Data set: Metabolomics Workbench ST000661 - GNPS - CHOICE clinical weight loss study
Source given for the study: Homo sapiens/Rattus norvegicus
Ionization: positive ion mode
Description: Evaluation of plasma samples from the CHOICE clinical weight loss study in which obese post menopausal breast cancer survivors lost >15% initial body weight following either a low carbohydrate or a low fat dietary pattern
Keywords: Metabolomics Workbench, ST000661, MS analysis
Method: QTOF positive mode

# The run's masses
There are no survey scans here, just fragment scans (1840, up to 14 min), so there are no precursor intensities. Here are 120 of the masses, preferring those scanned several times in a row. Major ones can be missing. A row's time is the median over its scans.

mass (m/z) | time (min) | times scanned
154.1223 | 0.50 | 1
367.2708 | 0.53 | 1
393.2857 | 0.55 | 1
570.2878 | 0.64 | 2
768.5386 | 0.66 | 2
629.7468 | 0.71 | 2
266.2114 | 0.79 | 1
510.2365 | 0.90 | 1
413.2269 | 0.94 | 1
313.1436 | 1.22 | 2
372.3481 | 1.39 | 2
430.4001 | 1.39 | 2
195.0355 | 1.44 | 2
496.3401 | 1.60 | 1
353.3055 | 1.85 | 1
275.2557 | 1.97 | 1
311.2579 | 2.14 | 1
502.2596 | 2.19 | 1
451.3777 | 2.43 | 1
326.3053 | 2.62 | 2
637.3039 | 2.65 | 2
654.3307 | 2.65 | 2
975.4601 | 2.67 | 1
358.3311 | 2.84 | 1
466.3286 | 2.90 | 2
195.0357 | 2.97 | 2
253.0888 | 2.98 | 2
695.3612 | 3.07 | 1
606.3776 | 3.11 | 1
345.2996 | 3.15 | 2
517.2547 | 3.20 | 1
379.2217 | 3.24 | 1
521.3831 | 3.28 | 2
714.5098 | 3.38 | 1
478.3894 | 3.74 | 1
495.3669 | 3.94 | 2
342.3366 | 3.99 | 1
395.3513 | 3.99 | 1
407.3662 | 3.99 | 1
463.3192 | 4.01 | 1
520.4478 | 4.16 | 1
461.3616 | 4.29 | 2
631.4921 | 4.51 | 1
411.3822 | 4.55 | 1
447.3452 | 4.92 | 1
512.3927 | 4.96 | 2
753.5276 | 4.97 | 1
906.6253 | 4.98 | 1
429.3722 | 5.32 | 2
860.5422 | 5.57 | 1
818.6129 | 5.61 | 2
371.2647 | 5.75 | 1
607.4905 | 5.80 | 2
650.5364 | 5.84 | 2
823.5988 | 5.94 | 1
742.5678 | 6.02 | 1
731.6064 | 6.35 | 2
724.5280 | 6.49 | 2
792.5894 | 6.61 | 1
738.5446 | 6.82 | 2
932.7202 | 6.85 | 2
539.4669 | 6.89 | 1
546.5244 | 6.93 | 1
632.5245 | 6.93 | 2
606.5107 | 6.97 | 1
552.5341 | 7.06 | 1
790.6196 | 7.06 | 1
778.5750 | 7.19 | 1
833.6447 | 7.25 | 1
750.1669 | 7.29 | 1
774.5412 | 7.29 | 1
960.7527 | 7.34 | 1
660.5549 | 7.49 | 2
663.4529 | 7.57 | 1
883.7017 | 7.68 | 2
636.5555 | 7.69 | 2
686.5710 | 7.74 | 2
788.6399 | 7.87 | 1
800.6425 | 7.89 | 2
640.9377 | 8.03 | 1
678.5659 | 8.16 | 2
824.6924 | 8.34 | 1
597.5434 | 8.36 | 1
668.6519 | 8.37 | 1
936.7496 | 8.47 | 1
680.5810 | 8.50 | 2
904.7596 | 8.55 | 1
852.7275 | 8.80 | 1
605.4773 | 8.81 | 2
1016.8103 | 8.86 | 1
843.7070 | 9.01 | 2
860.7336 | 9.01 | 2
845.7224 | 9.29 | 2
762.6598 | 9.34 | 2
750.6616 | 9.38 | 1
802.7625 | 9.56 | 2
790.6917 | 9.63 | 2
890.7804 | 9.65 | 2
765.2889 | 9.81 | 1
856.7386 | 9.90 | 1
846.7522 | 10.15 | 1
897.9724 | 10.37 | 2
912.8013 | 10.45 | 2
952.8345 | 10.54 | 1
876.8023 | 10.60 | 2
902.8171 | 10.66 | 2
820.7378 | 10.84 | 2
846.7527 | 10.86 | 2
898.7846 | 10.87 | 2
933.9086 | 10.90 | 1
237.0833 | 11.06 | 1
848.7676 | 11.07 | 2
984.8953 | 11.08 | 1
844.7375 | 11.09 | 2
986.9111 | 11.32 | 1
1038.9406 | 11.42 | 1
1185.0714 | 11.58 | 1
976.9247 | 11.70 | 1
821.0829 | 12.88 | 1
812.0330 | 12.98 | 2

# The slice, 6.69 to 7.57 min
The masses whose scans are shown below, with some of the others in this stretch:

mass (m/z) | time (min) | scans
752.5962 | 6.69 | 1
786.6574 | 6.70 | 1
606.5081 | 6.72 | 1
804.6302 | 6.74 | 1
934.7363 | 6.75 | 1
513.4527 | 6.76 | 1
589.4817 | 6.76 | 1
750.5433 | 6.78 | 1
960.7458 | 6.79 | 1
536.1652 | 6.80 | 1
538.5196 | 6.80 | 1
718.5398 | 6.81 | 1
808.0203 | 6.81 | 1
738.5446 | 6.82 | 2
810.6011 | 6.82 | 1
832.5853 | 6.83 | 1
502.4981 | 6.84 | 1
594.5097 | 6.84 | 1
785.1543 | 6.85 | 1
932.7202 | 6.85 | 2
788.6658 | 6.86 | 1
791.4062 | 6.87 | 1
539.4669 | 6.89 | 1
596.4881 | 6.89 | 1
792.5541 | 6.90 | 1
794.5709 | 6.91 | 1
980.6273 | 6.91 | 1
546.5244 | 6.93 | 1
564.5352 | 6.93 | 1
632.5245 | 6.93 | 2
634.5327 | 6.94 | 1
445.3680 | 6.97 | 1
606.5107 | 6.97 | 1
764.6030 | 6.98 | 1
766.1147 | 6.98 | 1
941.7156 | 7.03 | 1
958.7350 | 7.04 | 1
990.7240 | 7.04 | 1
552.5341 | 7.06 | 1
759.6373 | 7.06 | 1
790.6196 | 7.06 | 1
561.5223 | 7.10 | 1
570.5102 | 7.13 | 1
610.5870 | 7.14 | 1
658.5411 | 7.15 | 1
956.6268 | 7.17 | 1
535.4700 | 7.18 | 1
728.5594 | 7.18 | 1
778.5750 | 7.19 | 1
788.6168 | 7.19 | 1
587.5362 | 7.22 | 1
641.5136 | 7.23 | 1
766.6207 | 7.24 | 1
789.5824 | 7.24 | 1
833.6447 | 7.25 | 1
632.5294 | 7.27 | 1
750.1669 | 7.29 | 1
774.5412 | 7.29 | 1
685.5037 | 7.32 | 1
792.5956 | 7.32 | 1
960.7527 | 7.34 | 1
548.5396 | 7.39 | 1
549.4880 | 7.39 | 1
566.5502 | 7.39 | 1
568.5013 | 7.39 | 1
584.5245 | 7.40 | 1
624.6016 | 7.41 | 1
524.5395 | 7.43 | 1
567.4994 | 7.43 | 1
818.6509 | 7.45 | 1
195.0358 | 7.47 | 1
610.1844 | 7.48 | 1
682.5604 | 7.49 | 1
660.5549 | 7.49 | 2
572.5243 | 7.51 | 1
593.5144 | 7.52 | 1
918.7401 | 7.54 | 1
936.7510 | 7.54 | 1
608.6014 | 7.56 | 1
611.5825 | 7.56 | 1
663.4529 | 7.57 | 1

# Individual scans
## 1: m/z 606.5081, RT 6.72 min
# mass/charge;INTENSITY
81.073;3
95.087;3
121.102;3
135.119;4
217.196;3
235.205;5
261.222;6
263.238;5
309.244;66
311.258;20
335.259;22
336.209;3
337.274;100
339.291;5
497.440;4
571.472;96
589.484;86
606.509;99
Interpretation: Fragments are those of a diacylglycerol. Mass fits DG 16:2_18:2, C37H64O5, as [M+NH4]+.
Assigned peaks: 606.509 C37H68NO5+ (precursor) | 589.484 C37H65O5+ | 571.472 C37H63O4+ | 339.291 C21H39O3+ | 337.274 C21H37O3+ | 335.259 C21H35O3+ | 311.258 C19H35O3+ | 309.244 C19H33O3+ | 263.238 C18H31O+ | 261.222 C18H29O+ | 235.205 C16H27O+

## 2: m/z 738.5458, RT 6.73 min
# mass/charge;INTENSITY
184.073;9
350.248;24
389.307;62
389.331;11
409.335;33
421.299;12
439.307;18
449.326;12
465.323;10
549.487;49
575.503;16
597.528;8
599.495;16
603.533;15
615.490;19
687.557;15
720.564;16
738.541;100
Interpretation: Best ion formula, uncertain: C42H77NO7P+. This scan alone may not settle the call.
Assigned peaks: 738.541 C42H77NO7P+ (precursor) | 615.490 C39H68O3P+ | 603.533 C39H71O4+ | 597.528 C40H69O3+ | 575.503 C37H67O4+ | 549.487 C35H65O4+ | 409.335 C28H43NO+• | 389.331 C25H43NO2+• | 389.307 C25H41O3+ | 184.073 C5H15NO4P+

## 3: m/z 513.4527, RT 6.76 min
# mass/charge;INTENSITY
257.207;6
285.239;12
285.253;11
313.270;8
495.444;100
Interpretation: Precursor loses H2O to 495.444. Candidate ion formulas, none certain: C31H61O5+ 0.85; C32H57N4O+ 0.09. The first would be C31H60O5 as [M+H]+. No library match.

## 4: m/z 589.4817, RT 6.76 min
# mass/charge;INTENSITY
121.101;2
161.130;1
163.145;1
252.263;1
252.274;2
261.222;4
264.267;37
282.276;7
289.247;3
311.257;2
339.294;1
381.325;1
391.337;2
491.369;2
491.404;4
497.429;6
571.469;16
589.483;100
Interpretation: Comes out with scan 1, and the two masses fit one molecule, C37H64O5, as [M+NH4]+ there and [M+H]+ here. So this ion is probably C37H65O5+.

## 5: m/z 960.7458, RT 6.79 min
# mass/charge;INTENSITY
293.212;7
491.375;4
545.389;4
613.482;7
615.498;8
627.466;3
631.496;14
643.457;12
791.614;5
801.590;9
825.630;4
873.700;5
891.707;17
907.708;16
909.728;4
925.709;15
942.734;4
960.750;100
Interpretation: Precursor loses H2O to 942.734, H2O + NH3 to 925.709. No formula scored well. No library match.

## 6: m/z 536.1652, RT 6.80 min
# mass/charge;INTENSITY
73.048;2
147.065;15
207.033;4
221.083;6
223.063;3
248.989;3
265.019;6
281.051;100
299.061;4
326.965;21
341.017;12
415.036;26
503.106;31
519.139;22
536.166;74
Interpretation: Reads as siloxane background ion.

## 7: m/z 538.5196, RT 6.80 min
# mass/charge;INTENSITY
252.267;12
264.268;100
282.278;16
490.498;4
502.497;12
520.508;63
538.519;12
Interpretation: Lipid: Cer 18:1;O2/16:0 (C34H67NO3, [M+H]+).
Assigned peaks: 538.519 C34H68NO3+ (precursor) | 520.508 C34H66NO2+ | 502.497 C34H64NO+ | 490.498 C33H64NO+ | 282.278 C18H36NO+ | 264.268 C18H34N+

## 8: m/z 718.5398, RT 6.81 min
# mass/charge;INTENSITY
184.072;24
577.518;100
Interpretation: Best ion formula, uncertain: C39H77NO8P+.
Assigned peaks: 577.518 C37H69O4+

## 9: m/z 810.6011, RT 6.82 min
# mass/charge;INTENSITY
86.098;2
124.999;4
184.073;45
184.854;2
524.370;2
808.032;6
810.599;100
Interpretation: [M+H]+ of PC 38:4, C46H84NO8P (rule-based lipid annotation). Only the total of carbons and double bonds is known.
Assigned peaks: 810.599 C46H85NO8P+ (precursor) | 184.073 C5H15NO4P+ | 124.999 C2H6O4P+

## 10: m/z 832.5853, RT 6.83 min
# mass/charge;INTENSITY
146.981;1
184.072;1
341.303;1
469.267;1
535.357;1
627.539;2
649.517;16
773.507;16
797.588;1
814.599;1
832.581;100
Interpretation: Appears at about the same time as scan 9, and together they fit one molecule, C46H84NO8P, as [M+H]+ there and [M+Na]+ here. So this ion is probably C46H84NNaO8P+.
Assigned peaks: 832.581 C46H84NNaO8P+ (precursor) | 773.507 C43H75NaO8P+ | 535.357 C31H52O5P+ | 146.981 C2H5NaO4P+

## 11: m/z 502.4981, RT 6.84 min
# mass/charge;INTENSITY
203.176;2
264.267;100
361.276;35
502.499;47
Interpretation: Comes out with scan 7, and the two masses fit one molecule, C34H67NO3, as [M+H]+ there and [M+H-2H2O]+ here. That would make the ion C34H64NO+.
Assigned peaks: 502.499 C34H64NO+ (precursor) | 264.267 C18H34N+

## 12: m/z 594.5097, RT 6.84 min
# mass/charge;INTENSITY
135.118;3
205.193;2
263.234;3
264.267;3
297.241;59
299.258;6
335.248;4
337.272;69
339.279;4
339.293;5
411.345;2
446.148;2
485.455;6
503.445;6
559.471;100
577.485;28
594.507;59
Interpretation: DG 15:1_18:2, C36H64O5, [M+NH4]+; diacylglycerol by its class-specific fragments.
Assigned peaks: 594.507 C36H68NO5+ (precursor) | 577.485 C36H65O5+ | 559.471 C36H63O4+ | 503.445 C33H59O3+ | 485.455 C30H61O4+ | 299.258 C18H35O3+ | 297.241 C18H33O3+

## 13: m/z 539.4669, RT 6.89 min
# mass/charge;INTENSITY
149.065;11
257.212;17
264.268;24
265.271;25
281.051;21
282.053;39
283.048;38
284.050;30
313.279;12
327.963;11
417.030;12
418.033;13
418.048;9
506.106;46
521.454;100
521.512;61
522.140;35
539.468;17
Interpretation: Best ion formula, uncertain: C33H63O5+. Much of the strong signal is not assigned to this ion.

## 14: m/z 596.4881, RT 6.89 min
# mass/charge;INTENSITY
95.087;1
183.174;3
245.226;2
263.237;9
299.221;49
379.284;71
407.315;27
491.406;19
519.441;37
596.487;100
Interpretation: Best ion formula, uncertain: C35H66NO6+.
Assigned peaks: 596.487 C35H66NO6+ (precursor) | 519.441 C33H59O4+ | 407.315 C25H43O4+ | 379.284 C23H39O4+ | 299.221 C17H31O4+ | 263.237 C18H31O+ | 183.174 C12H23O+

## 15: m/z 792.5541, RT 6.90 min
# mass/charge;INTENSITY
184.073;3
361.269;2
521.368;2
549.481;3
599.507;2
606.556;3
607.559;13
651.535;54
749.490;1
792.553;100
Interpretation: Best ion formula, uncertain: C45H79NO8P+.
Assigned peaks: 792.553 C45H79NO8P+ (precursor) | 651.535 C43H71O4+ | 184.073 C5H15NO4P+

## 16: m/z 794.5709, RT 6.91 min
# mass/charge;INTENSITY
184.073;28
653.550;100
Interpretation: Best ion formula, uncertain: C45H81NO8P+.
Assigned peaks: 653.550 C43H73O4+ | 184.073 C5H15NO4P+

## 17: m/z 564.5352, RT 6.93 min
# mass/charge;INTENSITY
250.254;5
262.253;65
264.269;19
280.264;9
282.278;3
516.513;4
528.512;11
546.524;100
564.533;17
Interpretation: A weak lead: Cer 36:2;O2, C36H69NO3, [M+H]+.
Assigned peaks: 564.533 C36H70NO3+ (precursor) | 546.524 C36H68NO2+ | 528.512 C36H66NO+ | 280.264 C18H34NO+ | 264.269 C18H34N+ | 262.253 C18H32N+ | 250.254 C17H32N+

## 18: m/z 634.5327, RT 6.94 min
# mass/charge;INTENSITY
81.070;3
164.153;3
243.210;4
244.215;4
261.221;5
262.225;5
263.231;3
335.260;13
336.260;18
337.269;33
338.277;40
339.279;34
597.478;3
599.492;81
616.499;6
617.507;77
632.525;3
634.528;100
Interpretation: Best ion formula, uncertain: C39H70NO5+. The selected precursor is its M+2 isotope peak.

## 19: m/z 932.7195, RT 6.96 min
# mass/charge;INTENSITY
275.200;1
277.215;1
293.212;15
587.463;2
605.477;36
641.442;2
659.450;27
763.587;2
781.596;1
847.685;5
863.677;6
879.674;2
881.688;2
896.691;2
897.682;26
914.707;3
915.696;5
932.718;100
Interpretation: Precursor loses NH3 to 915.696, H2O + NH3 to 897.682. No formula scored well. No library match.

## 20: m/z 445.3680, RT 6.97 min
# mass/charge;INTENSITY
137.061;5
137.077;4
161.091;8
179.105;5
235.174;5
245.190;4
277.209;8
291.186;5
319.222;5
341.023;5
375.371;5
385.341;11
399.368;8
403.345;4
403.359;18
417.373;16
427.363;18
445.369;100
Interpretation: Best ion formula, uncertain: C29H49O3+.

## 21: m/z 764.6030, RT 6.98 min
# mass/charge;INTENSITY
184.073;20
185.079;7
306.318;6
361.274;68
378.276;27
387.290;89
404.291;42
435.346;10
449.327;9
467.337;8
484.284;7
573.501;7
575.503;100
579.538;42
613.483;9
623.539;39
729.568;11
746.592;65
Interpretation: Precursor loses H2O to 746.592, H2O + NH3 to 729.568. No formula scored well. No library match.

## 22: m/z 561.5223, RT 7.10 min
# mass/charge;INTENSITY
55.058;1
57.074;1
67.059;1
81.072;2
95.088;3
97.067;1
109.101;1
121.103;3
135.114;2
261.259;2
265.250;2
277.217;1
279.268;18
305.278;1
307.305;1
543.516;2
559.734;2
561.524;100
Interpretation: By mass alone: 109.101 C8H13+. Candidate ion formulas, none certain: C37H69O3+ 0.33. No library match.

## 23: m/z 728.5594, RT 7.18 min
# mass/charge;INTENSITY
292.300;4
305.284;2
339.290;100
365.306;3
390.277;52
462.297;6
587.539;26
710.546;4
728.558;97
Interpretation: A weak lead: PE O-36:3, C41H78NO7P, [M+H]+.
Assigned peaks: 728.558 C41H79NO7P+ (precursor) | 587.539 C39H71O3+ | 462.297 C23H45NO6P+ | 390.277 C20H41NO4P+ | 339.290 C21H39O3+

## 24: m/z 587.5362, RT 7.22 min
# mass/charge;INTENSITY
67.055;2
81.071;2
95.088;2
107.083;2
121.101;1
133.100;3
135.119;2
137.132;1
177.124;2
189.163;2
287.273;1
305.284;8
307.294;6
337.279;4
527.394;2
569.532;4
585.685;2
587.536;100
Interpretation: By mass alone: 137.132 C10H17+, 121.101 C9H13+. No formula scored well. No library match.

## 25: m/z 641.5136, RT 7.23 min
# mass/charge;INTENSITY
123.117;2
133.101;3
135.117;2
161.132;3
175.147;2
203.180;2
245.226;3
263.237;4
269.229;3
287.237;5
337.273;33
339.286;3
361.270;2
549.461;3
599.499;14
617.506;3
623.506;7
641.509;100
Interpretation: Precursor loses H2O to 623.506. By mass alone: 161.132 C12H17+, 135.117 C10H15+, 133.101 C10H13+, 123.117 C9H15+. No formula scored well. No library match.

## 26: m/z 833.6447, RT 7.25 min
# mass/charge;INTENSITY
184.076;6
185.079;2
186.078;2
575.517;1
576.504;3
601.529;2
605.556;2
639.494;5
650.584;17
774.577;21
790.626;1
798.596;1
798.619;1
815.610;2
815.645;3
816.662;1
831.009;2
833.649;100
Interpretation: Likely the lipid SM 42:3;O2 (C47H91N2O6P, [M+Na]+). This scan alone may not settle the call.
Assigned peaks: 833.649 C47H91N2NaO6P+ (precursor) | 815.645 C47H89N2NaO5P+ | 774.577 C44H82NNaO6P+ | 184.076 C12H10NO+

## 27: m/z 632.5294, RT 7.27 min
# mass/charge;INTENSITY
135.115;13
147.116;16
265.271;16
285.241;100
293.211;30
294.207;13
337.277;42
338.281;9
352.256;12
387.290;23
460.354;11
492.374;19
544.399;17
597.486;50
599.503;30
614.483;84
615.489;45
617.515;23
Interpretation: By mass alone: 147.116 C11H15+. No formula scored well. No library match.

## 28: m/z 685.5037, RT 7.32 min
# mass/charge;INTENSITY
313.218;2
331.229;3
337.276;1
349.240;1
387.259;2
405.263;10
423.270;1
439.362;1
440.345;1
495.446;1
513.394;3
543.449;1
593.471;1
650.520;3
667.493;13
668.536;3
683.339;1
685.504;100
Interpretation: Best ion formula, uncertain: C42H69O7+.
Assigned peaks: 685.504 C42H69O7+ (precursor) | 667.493 C42H67O6+ | 513.394 C33H53O4+ | 405.263 C24H37O5+ | 349.240 C21H33O4+ | 337.276 C21H37O3+ | 331.229 C21H31O3+ | 313.218 C21H29O2+

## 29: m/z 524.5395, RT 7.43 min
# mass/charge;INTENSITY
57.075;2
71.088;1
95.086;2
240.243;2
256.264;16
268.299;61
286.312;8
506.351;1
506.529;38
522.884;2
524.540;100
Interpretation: C34H70NO2+; most likely C34H69NO2 as [M+H]+. No structure assigned.
Assigned peaks: 524.540 C34H70NO2+ (precursor) | 506.529 C34H68NO+ | 286.312 C18H40NO+ | 268.299 C18H38N+ | 256.264 C16H34NO+

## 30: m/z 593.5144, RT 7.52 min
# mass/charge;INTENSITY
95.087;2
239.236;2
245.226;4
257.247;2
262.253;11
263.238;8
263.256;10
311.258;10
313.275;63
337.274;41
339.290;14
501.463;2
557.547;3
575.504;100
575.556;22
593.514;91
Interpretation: Composition C37H69O5+; not identified further. Class: Glycerolipids.
Assigned peaks: 593.514 C37H69O5+ (precursor) | 575.504 C37H67O4+ | 339.290 C21H39O3+ | 337.274 C21H37O3+ | 313.275 C19H37O3+ | 311.258 C19H35O3+ | 263.238 C18H31O+

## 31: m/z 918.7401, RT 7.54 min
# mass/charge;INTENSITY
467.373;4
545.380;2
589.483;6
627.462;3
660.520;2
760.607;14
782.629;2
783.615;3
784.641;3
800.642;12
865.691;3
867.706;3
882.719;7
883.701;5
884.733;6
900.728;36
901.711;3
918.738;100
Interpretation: Precursor loses H2O to 900.728, H2O + NH3 to 883.701, 2 H2O to 882.719. No formula scored well. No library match.

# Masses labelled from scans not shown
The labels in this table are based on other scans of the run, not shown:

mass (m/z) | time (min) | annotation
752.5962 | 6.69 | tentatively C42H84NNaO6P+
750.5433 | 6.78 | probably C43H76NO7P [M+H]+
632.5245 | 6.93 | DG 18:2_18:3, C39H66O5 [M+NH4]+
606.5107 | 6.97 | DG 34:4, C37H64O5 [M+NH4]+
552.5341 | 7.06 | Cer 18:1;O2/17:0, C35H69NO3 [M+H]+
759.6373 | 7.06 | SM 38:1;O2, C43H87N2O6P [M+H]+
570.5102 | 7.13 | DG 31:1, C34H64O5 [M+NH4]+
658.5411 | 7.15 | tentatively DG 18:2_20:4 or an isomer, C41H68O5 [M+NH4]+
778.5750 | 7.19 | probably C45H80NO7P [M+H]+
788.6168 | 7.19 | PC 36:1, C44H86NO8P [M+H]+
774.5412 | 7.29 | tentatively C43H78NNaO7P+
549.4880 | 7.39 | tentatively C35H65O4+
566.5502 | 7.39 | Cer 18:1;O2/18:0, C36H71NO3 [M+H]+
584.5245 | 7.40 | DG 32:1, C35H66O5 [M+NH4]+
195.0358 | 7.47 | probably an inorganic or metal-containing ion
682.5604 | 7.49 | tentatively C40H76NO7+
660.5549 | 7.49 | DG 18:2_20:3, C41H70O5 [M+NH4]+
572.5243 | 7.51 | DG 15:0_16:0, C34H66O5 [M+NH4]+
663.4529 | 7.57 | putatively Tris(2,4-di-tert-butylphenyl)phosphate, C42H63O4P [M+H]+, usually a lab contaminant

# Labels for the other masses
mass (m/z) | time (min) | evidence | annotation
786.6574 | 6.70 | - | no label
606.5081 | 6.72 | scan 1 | DG 16:2_18:2, C37H64O5 [M+NH4]+
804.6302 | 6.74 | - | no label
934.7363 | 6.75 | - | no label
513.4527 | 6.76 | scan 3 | no label
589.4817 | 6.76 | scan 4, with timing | probably [M+H]+ of the molecule that gives 606.5081 (DG 16:2_18:2)
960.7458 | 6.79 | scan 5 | no label
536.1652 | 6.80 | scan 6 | probably a siloxane background ion
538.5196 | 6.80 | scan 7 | Cer 18:1;O2/16:0, C34H67NO3 [M+H]+
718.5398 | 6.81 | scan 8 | tentatively C39H77NO8P+
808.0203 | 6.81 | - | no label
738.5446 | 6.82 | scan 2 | tentatively C42H77NO7P+
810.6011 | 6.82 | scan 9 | PC 38:4, C46H84NO8P [M+H]+
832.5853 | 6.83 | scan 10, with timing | probably [M+Na]+ of the molecule that gives 810.6011 (PC 38:4)
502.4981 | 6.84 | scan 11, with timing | probably [M+H-2H2O]+ of the molecule that gives 538.5196 (Cer 18:1;O2/16:0)
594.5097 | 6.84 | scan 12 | DG 15:1_18:2, C36H64O5 [M+NH4]+
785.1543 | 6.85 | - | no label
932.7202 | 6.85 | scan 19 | no label
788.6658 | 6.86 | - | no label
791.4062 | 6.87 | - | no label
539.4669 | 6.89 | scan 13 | tentatively C33H63O5+ (the spectrum may be mixed)
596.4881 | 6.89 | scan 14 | tentatively C35H66NO6+
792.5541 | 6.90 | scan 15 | tentatively C45H79NO8P+
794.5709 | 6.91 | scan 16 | tentatively C45H81NO8P+
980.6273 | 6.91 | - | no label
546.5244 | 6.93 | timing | probably [M+H-H2O]+ of the molecule that gives 564.5352 (tentatively Cer 36:2;O2)
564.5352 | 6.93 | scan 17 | tentatively Cer 36:2;O2, C36H69NO3 [M+H]+
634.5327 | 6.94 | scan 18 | perhaps an isotope peak of C39H70NO5+
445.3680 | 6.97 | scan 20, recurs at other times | tentatively C29H49O3+ (perhaps background, or a peak's tail)
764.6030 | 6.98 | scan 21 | no label
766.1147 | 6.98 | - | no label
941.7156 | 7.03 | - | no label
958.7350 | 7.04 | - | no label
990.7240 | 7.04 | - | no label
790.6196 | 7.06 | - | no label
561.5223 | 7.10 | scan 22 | no label
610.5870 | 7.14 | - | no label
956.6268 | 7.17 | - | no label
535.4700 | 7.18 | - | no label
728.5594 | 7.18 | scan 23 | tentatively PE O-36:3, C41H78NO7P [M+H]+
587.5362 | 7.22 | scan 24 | no label
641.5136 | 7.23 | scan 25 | no label
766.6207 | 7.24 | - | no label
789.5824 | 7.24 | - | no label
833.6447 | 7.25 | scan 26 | likely SM 42:3;O2, C47H91N2O6P [M+Na]+
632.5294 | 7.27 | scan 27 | no label
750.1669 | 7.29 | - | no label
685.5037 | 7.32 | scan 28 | tentatively C42H69O7+
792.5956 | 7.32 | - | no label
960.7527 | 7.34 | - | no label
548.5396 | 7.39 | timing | probably [M+H-H2O]+ of the molecule that gives 566.5502 (Cer 18:1;O2/18:0)
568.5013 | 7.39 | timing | probably [M+2Na-H]+ of the molecule that gives 524.5395 (C34H69NO2)
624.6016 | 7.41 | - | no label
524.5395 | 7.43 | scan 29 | probably C34H69NO2 [M+H]+
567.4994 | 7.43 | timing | probably [M+H]+ of the molecule that gives 584.5245 (DG 32:1)
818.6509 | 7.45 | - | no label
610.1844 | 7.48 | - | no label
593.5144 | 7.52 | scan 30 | C37H69O5+
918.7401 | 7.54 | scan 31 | no label
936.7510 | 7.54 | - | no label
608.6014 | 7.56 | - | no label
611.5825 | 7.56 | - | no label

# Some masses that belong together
- At 6.72 min, 2 masses probably come from one molecule, DG 16:2_18:2 (C37H64O5): 606.5081 [M+NH4]+ and 589.4817 [M+H]+.
- At 6.80 min, 2 masses probably come from one molecule, Cer 18:1;O2/16:0 (C34H67NO3): 538.5196 [M+H]+ and 502.4981 [M+H-2H2O]+.
- At 6.82 min, 2 masses probably come from one molecule, PC 38:4 (C46H84NO8P): 810.6011 [M+H]+ and 832.5853 [M+Na]+.
- At 6.93 min, 2 masses probably come from one molecule, tentatively Cer 36:2;O2 (C36H69NO3): 564.5352 [M+H]+ and 546.5244 [M+H-H2O]+.
- At 7.39 min, 2 masses probably come from one molecule, Cer 18:1;O2/18:0 (C36H71NO3): 566.5502 [M+H]+ and 548.5396 [M+H-H2O]+.
- At 7.40 min, 2 masses probably come from one molecule, DG 32:1 (C35H66O5): 584.5245 [M+NH4]+ and 567.4994 [M+H]+.
- At 7.43 min, 2 masses probably come from one molecule, C34H69NO2: 524.5395 [M+H]+ and 568.5013 [M+2Na-H]+.